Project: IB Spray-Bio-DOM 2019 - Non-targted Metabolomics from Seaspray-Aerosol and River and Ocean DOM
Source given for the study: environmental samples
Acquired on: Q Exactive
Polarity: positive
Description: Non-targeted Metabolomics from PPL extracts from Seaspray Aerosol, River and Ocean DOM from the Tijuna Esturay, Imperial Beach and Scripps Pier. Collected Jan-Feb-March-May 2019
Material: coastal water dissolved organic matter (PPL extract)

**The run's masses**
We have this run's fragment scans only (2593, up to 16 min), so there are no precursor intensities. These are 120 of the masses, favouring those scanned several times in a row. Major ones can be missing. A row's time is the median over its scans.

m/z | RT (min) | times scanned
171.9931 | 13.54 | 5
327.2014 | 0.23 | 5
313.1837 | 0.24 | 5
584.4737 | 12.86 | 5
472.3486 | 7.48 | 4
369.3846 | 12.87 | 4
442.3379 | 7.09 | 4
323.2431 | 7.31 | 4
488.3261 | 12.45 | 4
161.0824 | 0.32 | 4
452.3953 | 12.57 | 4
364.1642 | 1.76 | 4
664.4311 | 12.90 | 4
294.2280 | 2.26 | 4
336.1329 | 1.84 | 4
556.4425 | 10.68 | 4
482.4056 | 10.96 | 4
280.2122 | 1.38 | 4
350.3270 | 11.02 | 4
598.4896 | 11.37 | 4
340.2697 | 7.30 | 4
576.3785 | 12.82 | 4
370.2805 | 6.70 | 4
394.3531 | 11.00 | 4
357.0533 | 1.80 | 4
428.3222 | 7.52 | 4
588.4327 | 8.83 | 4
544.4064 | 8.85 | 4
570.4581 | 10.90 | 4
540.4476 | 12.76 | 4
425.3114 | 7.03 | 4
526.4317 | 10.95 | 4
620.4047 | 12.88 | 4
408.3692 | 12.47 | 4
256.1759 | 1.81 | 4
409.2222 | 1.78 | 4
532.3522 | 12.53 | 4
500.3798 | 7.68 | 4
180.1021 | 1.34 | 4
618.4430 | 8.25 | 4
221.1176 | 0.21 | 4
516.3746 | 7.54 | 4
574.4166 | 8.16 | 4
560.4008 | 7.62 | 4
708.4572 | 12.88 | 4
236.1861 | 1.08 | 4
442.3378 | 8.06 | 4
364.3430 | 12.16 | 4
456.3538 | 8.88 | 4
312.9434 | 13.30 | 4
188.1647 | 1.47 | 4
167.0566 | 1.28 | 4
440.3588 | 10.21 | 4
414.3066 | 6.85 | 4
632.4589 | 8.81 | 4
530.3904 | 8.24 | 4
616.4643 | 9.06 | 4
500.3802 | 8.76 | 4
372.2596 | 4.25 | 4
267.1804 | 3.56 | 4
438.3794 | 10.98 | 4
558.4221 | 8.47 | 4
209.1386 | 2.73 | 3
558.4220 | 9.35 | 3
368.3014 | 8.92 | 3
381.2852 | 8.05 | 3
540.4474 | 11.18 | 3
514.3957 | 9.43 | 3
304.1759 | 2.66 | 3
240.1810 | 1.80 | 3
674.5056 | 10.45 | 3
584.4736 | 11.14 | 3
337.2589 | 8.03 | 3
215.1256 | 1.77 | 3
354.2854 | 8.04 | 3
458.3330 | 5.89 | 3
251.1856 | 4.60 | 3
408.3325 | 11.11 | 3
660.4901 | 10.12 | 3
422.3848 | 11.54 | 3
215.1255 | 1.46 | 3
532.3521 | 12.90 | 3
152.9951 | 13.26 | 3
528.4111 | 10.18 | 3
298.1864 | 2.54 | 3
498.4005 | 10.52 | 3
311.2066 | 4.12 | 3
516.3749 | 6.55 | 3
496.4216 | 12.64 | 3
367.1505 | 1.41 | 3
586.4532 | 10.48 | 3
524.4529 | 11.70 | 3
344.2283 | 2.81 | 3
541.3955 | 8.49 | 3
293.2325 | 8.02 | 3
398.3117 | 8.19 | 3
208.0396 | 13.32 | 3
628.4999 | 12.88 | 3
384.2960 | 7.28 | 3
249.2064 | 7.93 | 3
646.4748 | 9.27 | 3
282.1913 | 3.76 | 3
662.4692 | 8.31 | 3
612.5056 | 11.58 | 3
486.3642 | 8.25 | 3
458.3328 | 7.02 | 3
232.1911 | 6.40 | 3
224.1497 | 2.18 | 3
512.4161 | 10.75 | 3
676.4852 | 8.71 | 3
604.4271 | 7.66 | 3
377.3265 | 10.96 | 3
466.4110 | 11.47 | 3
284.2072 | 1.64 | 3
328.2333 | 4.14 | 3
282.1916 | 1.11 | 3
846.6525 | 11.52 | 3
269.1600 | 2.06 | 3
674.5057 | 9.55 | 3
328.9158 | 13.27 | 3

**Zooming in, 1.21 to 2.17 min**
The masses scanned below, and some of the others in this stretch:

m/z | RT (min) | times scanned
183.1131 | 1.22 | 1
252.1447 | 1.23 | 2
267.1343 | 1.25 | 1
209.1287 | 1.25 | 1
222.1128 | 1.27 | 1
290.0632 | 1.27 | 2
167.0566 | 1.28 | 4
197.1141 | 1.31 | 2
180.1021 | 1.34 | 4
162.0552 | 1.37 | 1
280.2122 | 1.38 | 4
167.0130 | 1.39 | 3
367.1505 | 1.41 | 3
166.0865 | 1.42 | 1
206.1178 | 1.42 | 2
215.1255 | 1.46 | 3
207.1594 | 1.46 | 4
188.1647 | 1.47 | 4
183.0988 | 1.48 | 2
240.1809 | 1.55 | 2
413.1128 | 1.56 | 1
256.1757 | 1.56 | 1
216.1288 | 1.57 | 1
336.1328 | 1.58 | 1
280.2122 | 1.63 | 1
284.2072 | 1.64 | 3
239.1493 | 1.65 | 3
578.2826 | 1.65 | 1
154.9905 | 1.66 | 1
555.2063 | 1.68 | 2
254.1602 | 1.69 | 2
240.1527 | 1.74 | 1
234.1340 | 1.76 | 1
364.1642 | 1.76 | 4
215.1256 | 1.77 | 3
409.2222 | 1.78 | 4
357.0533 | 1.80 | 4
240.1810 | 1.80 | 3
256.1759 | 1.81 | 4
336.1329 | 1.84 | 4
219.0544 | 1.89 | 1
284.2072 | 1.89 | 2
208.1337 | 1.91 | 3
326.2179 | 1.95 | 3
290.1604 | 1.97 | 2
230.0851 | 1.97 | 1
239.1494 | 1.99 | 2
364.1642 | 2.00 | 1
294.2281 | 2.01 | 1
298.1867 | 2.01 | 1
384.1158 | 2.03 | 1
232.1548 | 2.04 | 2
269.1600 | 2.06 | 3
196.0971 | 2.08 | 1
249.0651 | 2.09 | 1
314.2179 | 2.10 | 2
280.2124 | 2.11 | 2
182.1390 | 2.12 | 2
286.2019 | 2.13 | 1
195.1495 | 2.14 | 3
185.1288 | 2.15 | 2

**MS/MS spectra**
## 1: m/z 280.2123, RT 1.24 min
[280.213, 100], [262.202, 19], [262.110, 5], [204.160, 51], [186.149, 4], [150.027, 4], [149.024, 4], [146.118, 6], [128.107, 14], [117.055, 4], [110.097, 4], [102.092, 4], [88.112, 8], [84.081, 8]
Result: Fragments: 262.202 C13H28NO4+, 204.160 C10H22NO3+, 128.107 C7H14NO+, 84.081 C5H10N+. C13H30NO5+; most likely C13H29NO5 as [M+H]+. No structure assigned. Estimated probability 0.90.

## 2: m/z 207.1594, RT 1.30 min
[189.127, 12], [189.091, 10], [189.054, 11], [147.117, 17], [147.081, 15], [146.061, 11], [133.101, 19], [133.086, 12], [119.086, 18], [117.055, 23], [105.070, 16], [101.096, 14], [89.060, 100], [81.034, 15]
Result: Fragment formulas: 119.086 C9H11+, 105.070 C8H9+, 101.096 C6H13O+, 89.060 C4H9O2+, 81.034 C5H5O+. Tentatively Triethylene glycol monobutyl ether, CCCCOCCOCCOCCO or a related isomer (C10H22O4, [M+H]+). Estimated probability 0.61. Class: Organooxygen compounds.

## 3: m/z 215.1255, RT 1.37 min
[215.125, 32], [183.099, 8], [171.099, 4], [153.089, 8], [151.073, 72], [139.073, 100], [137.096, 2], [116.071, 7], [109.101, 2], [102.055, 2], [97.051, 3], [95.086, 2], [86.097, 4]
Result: Tentatively 2-N,4-N-bis(methoxymethyl)-1,3,5-triazine-2,4,6-triamine, COCNc1nc(N)nc(NCOC)n1 or a related isomer (C7H14N6O2, [M+H]+). Estimated probability 0.51.

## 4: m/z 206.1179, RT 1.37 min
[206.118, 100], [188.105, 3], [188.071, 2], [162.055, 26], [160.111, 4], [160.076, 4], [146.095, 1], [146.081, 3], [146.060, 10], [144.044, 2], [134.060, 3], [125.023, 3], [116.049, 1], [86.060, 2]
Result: Assigned ions: 162.055 C9H8NO2+, 160.076 C10H10NO+, 146.060 C9H8NO+, 134.060 C8H8NO+. Ion formula C12H16NO2+; adduct and structure open. Estimated probability 0.96.

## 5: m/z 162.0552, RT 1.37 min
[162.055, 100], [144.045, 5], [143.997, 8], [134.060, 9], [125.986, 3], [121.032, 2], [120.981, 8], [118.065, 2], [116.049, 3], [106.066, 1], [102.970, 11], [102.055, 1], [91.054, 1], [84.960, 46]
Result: Neutral losses: H2O to 144.045, CO to 134.060. Fragment formulas: 144.045 C9H6NO+, 134.060 C8H8NO+, 118.065 C8H8N+, 116.049 C8H6N+. Ion formula probably C9H8NO2+.

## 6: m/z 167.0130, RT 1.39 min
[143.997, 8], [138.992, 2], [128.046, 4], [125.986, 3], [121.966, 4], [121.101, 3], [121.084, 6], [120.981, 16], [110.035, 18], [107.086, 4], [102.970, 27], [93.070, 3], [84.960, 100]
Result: Reads as inorganic or metal-containing ion. Estimated probability 0.80.

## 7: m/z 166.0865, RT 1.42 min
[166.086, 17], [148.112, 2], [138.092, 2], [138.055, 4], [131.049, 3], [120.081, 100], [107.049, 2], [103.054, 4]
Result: Assigned ions: 138.055 C7H8NO2+, 120.081 C8H10N+, 103.054 C8H7+. Ion formula C9H12NO2+; adduct and structure open. Estimated probability 1.00.

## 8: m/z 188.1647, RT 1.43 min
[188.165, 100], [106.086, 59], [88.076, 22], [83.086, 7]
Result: Assigned ions: 106.086 C4H12NO2+, 88.076 C4H10NO+, 83.086 C6H11+. Tentatively Cyclohexyldiethanolamine, OCCN(CCO)C1CCCCC1 (C10H21NO2, [M+H]+). Estimated probability 0.68.
Candidates for C10H21NO2 [M+H]+, with the chance of each: Cyclohexyldiethanolamine, OCCN(CCO)C1CCCCC1 0.68 | none of these 0.32

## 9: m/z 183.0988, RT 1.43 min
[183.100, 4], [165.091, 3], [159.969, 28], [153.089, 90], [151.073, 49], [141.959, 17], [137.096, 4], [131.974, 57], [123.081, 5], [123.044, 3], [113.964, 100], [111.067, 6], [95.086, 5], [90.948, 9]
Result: Reads as inorganic or metal-containing ion. This scan alone may not settle the call. Estimated probability 0.76.

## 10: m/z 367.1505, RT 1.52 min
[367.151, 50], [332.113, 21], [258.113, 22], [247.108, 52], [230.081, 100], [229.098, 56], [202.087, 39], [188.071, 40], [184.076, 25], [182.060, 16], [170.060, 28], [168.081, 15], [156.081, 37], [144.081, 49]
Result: Neutral losses: H2O + NH3 to 332.113. Assigned ions: 247.108 C13H15N2O3+, 230.081 C13H12NO3+, 229.098 C13H13N2O2+, 144.081 C10H10N+. Likely 1-beta-D-Glucopyranosyl-L-tryptophan, NC(Cc1cn(C2OC(CO)C(O)C(O)C2O)c2ccccc12)C(=O)O or a close isomer (C17H22N2O7, [M+H]+). Estimated probability 0.75.

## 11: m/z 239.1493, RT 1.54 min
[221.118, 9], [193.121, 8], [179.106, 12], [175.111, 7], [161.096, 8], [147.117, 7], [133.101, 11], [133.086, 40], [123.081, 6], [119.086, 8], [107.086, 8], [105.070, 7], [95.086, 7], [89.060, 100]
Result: Fragments with one fitting formula: 89.060 C4H9O2+. Commonly read as 89.060 (polyethylene glycol unit), though other structures fit. Formula candidates: C10H23O6+, score 0.39. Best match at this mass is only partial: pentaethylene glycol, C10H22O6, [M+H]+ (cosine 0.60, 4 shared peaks).

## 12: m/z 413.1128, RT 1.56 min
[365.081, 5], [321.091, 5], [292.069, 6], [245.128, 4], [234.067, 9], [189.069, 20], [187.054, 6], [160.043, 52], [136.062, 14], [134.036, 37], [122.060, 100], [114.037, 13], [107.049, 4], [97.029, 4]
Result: Formula candidates: C16H21N4O7S+, score 0.59. If right, neutral C16H20N4O7S, [M+H]+. If C16H21N4O7S+: assigned ions: 160.043 C6H10NO2S+, 122.060 C7H8NO+, 114.037 C5H8NS+.

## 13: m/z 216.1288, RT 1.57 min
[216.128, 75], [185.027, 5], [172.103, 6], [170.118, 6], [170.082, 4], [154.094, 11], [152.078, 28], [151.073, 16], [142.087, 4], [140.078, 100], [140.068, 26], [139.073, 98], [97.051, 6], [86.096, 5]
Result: Ion formula C7H15N6O2+; adduct and structure open. The selected precursor is its M+1 isotope peak.

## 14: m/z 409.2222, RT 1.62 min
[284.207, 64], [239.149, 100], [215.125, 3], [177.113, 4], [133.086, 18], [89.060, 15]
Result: Fragments with one fitting formula: 89.060 C4H9O2+.

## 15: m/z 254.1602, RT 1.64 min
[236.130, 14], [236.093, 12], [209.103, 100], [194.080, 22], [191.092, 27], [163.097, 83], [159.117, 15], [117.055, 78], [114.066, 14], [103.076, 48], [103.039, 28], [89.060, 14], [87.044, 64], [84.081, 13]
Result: Assigned product ions: 209.103 C8H17O6+, 163.097 C7H15O4+, 117.055 C5H9O3+, 103.076 C5H11O2+, 103.039 C4H7O3+, 87.044 C4H7O2+. C10H24NO6+; most likely C10H20O6 as [M+NH4]+. No structure assigned. Estimated probability 0.95.

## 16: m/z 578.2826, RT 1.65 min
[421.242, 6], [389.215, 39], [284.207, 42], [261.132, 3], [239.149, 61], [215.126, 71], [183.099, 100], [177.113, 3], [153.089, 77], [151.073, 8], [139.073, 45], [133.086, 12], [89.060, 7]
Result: Fragments with one fitting formula: 89.060 C4H9O2+.

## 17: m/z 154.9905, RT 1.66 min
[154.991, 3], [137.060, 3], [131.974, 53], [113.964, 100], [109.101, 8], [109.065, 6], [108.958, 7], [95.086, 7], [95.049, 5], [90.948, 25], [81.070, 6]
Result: Probably not a sample metabolite as such: iron adduct ion, FeC4H7N2O+. Estimated probability 0.92.

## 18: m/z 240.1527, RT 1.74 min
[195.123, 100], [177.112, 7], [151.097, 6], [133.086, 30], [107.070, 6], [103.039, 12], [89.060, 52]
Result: [M+H]+ of C10H22O6, probably pentaethylene glycol, OCCOCCOCCOCCOCCO. The selected precursor is its M+1 isotope peak. Estimated probability 0.83.

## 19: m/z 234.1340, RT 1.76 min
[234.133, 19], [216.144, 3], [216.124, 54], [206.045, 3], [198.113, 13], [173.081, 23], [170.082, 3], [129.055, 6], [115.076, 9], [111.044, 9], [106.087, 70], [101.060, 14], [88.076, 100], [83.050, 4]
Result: Assigned ions: 106.087 C4H12NO2+, 88.076 C4H10NO+. C10H20NO5+; most likely C10H19NO5 as [M+H]+. No structure assigned. Estimated probability 0.98.
Candidates for C10H19NO5 [M+H]+, with the chance of each: O=C(O)CCCCC(=O)OCCNCCO (in silico) 0.08 | 6-[bis(2-hydroxyethyl)amino]-6-oxohexanoic acid, O=C(O)CCCCC(=O)N(CCO)CCO (in silico) 0.04 | none of these 0.88

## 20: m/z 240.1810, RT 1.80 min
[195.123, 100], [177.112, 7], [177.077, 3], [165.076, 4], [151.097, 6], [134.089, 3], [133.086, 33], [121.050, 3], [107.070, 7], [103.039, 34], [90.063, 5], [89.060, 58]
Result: Neutral losses: C2H7N to 195.123. [M+NH4]+ of C10H22O5, probably 3,6,9,12-Tetraoxatetradecan-1-ol, CCOCCOCCOCCOCCO. Estimated probability 0.71. Class: Organooxygen compounds.
Candidates for C10H22O5 [M+NH4]+, with the chance of each: 3,6,9,12-Tetraoxatetradecan-1-ol, CCOCCOCCOCCOCCO 0.71 | none of these 0.29

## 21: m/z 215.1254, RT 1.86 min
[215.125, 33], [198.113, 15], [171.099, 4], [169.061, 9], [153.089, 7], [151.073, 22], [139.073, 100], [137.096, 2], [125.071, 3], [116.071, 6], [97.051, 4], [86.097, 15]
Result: Tentatively 2-N,4-N-bis(methoxymethyl)-1,3,5-triazine-2,4,6-triamine, COCNc1nc(N)nc(NCOC)n1 or a related isomer (C7H14N6O2, [M+H]+). Estimated probability 0.50.

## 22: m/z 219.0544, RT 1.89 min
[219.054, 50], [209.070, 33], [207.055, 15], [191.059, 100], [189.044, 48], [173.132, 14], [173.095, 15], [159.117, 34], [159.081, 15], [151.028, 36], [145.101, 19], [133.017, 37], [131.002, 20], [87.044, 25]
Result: Probably not a sample metabolite as such: calcium adduct ion, CaC7H15O5+. Estimated probability 0.54.

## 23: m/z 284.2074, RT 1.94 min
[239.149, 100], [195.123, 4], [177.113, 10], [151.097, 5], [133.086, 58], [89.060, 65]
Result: Neutral losses: C2H7N to 239.149. Assigned ions: 239.149 C10H23O6+, 151.097 C6H15O4+, 89.060 C4H9O2+. Tentatively 3,6,9,12,15-Pentaoxaheptadecan-1-ol, CCOCCOCCOCCOCCOCCO (C12H26O6, [M+NH4]+). Estimated probability 0.55.
Candidates for C12H26O6 [M+NH4]+, with the chance of each: 3,6,9,12,15-Pentaoxaheptadecan-1-ol, CCOCCOCCOCCOCCOCCO 0.55 | none of these 0.45

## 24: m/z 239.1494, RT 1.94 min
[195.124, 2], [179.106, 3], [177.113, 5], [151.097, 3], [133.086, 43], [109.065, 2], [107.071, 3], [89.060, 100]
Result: Peaks explained: 177.113 C8H17O4+, 89.060 C4H9O2+. Ion formula C10H23O6+; adduct and structure open. Estimated probability 1.00. Class: Organooxygen compounds. May be an in-source fragment.

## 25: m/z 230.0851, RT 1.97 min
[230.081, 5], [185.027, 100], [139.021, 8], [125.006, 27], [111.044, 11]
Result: Neutral losses: C2H7N to 185.027. Fragments: 185.027 C8H9O3S+, 125.006 C6H5OS+. Ion formula probably C10H16NO3S+. Estimated probability 0.55.

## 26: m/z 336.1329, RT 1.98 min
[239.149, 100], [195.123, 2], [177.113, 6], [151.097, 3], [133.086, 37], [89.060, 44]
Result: Tentatively O=S(=O)(O)OCCOCCOCCOCCOCCO (C10H22O9S, [M+NH4]+). Estimated probability 0.69.
Candidates for C10H22O9S [M+NH4]+, with the chance of each: O=S(=O)(O)OCCOCCOCCOCCOCCO 0.69 | none of these 0.31

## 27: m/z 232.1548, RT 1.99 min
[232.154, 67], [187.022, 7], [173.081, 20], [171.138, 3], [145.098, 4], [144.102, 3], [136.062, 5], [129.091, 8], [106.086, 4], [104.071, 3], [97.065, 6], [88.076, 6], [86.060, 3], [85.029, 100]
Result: Assigned ions: 173.081 C8H13O4+, 129.091 C7H13O2+, 106.086 C4H12NO2+, 97.065 C6H9O+, 88.076 C4H10NO+, 85.029 C4H5O2+. acylcarnitine; CAR 4:0; C11H21NO4; [M+H]+. The spectrum gives chain length, not branching or attachment site.

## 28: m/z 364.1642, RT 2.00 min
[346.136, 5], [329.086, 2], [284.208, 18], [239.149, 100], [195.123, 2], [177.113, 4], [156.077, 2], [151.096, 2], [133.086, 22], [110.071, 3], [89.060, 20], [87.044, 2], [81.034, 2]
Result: Neutral losses: SO3 to 284.208. Fragments with one fitting formula: 89.060 C4H9O2+. Commonly read as 89.060 (polyethylene glycol unit), though other structures fit.

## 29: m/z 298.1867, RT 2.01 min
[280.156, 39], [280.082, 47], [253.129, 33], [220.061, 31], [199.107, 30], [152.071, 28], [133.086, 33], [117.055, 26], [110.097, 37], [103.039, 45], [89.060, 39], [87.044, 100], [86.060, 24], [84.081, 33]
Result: Neutral losses: C2H7N to 253.129. Ion formula C12H28NO7+; adduct and structure open. This scan alone may not settle the call. Estimated probability 0.92.

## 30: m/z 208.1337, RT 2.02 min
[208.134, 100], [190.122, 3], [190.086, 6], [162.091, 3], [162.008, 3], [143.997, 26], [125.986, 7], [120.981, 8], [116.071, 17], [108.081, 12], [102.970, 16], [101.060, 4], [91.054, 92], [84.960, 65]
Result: Fragments: 116.071 C5H10NO2+, 108.081 C7H10N+, 101.060 C5H9O2+, 91.054 C7H7+. Ion formula C12H18NO2+; adduct and structure open. Estimated probability 0.99.

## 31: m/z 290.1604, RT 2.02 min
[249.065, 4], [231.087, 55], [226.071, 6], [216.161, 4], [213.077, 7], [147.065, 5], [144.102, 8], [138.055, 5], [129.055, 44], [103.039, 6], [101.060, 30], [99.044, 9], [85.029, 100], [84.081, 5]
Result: Assigned product ions: 231.087 C10H15O6+, 85.029 C4H5O2+. [M+H]+ of CAR 6:1;O2, C13H23NO6 (rule-based lipid annotation). The places of the oxygens and of any double bond are not determined.

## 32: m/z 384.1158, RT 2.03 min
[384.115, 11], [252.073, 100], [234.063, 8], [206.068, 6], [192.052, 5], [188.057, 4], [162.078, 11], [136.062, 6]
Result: The precursor loses C5H8O4 (an anhydropentose) to 252.073. Diagnostic: 136.062 protonated adenine. C14H17N5O8, seen as [M+H]+. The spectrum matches S-N6-succinyladenosine, OC1C(CO)OC(n2cnc3c(NC(CC(=O)O)C(=O)O)ncnc32)C1O (MSI level 2).

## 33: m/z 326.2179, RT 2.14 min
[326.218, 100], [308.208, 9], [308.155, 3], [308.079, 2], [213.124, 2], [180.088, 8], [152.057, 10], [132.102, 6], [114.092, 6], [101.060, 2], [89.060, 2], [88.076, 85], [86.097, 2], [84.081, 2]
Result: Neutral losses: H2O to 308.208. Fragment formulas: 114.092 C6H12NO+, 88.076 C4H10NO+. C14H32NO7+; most likely C14H31NO7 as [M+H]+. No structure assigned. Estimated probability 0.79.
Candidates for C14H31NO7 [M+H]+, with the chance of each: OCCNCCOCCOCCOCCOCCOCCO 0.49 | OCCOCCOCCOCCOCCN(CCO)CCO (in silico) 0.04 | none of these 0.47

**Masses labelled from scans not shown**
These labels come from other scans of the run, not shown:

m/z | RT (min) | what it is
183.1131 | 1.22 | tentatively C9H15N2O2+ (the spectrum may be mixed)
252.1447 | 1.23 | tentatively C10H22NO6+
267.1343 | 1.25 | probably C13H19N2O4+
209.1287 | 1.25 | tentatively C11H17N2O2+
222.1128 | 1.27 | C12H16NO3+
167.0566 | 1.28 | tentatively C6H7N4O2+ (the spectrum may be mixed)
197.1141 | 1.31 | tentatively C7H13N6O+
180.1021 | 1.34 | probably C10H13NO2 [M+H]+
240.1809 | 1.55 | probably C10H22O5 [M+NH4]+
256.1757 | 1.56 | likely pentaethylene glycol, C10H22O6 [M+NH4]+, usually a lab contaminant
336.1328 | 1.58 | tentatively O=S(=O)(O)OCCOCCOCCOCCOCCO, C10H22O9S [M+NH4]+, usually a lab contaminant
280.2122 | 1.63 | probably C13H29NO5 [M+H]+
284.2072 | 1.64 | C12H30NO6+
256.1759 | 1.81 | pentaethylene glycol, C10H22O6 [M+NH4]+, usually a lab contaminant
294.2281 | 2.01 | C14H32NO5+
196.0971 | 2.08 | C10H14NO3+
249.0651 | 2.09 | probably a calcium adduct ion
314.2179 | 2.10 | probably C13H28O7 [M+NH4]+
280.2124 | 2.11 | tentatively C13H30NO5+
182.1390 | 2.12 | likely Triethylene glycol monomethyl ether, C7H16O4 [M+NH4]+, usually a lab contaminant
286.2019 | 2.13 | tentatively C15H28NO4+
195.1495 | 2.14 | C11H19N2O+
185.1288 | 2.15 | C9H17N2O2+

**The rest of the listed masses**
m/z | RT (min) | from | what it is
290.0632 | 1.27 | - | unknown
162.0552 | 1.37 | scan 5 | tentatively C9H8NO2+
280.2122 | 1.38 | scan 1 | probably C13H29NO5 [M+H]+
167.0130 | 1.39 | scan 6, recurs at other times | probably an inorganic or metal-containing ion (perhaps background, or a peak's tail)
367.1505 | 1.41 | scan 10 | likely 1-beta-D-Glucopyranosyl-L-tryptophan or an isomer, C17H22N2O7 [M+H]+
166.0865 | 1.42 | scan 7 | C9H12NO2+
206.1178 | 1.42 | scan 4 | C12H16NO2+
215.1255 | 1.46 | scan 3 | tentatively 2-N,4-N-bis(methoxymethyl)-1,3,5-triazine-2,4,6-triamine or an isomer, C7H14N6O2 [M+H]+, usually a lab contaminant
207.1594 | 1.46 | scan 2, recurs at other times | tentatively Triethylene glycol monobutyl ether or an isomer, C10H22O4 [M+H]+, usually a lab contaminant (perhaps background, or a peak's tail)
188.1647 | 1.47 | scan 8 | tentatively Cyclohexyldiethanolamine, C10H21NO2 [M+H]+, usually a lab contaminant
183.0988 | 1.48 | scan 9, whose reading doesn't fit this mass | unknown
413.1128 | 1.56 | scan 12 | unknown
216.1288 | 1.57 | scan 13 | perhaps an isotope peak of C7H15N6O2+
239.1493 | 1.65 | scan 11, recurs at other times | unknown (perhaps background, or a peak's tail)
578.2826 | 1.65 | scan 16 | unknown
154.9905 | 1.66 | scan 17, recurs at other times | probably an iron adduct ion (perhaps background, or a peak's tail)
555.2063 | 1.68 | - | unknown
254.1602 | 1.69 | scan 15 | probably C10H20O6 [M+NH4]+
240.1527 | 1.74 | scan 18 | perhaps an isotope peak of C10H23O6+
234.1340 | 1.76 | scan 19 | probably C10H19NO5 [M+H]+
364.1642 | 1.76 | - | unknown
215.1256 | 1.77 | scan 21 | tentatively 2-N,4-N-bis(methoxymethyl)-1,3,5-triazine-2,4,6-triamine or an isomer, C7H14N6O2 [M+H]+, usually a lab contaminant
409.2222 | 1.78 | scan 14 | unknown
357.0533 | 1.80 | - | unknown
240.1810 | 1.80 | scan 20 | likely 3,6,9,12-Tetraoxatetradecan-1-ol, C10H22O5 [M+NH4]+, usually a lab contaminant
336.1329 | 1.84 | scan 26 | tentatively O=S(=O)(O)OCCOCCOCCOCCOCCO, C10H22O9S [M+NH4]+, usually a lab contaminant
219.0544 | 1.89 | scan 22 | probably a calcium adduct ion
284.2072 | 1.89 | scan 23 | tentatively 3,6,9,12,15-Pentaoxaheptadecan-1-ol, C12H26O6 [M+NH4]+, usually a lab contaminant
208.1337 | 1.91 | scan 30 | C12H18NO2+
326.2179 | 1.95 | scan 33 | probably C14H31NO7 [M+H]+
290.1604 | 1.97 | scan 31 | CAR 6:1;O2, C13H23NO6 [M+H]+
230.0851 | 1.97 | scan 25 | tentatively C10H16NO3S+
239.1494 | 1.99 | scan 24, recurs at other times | C10H23O6+ (perhaps background, or a peak's tail)
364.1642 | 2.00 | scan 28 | unknown
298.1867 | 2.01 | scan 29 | probably C12H28NO7+
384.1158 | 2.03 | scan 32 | putatively S-N6-succinyladenosine, C14H17N5O8 [M+H]+
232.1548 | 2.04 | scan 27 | CAR 4:0, C11H21NO4 [M+H]+
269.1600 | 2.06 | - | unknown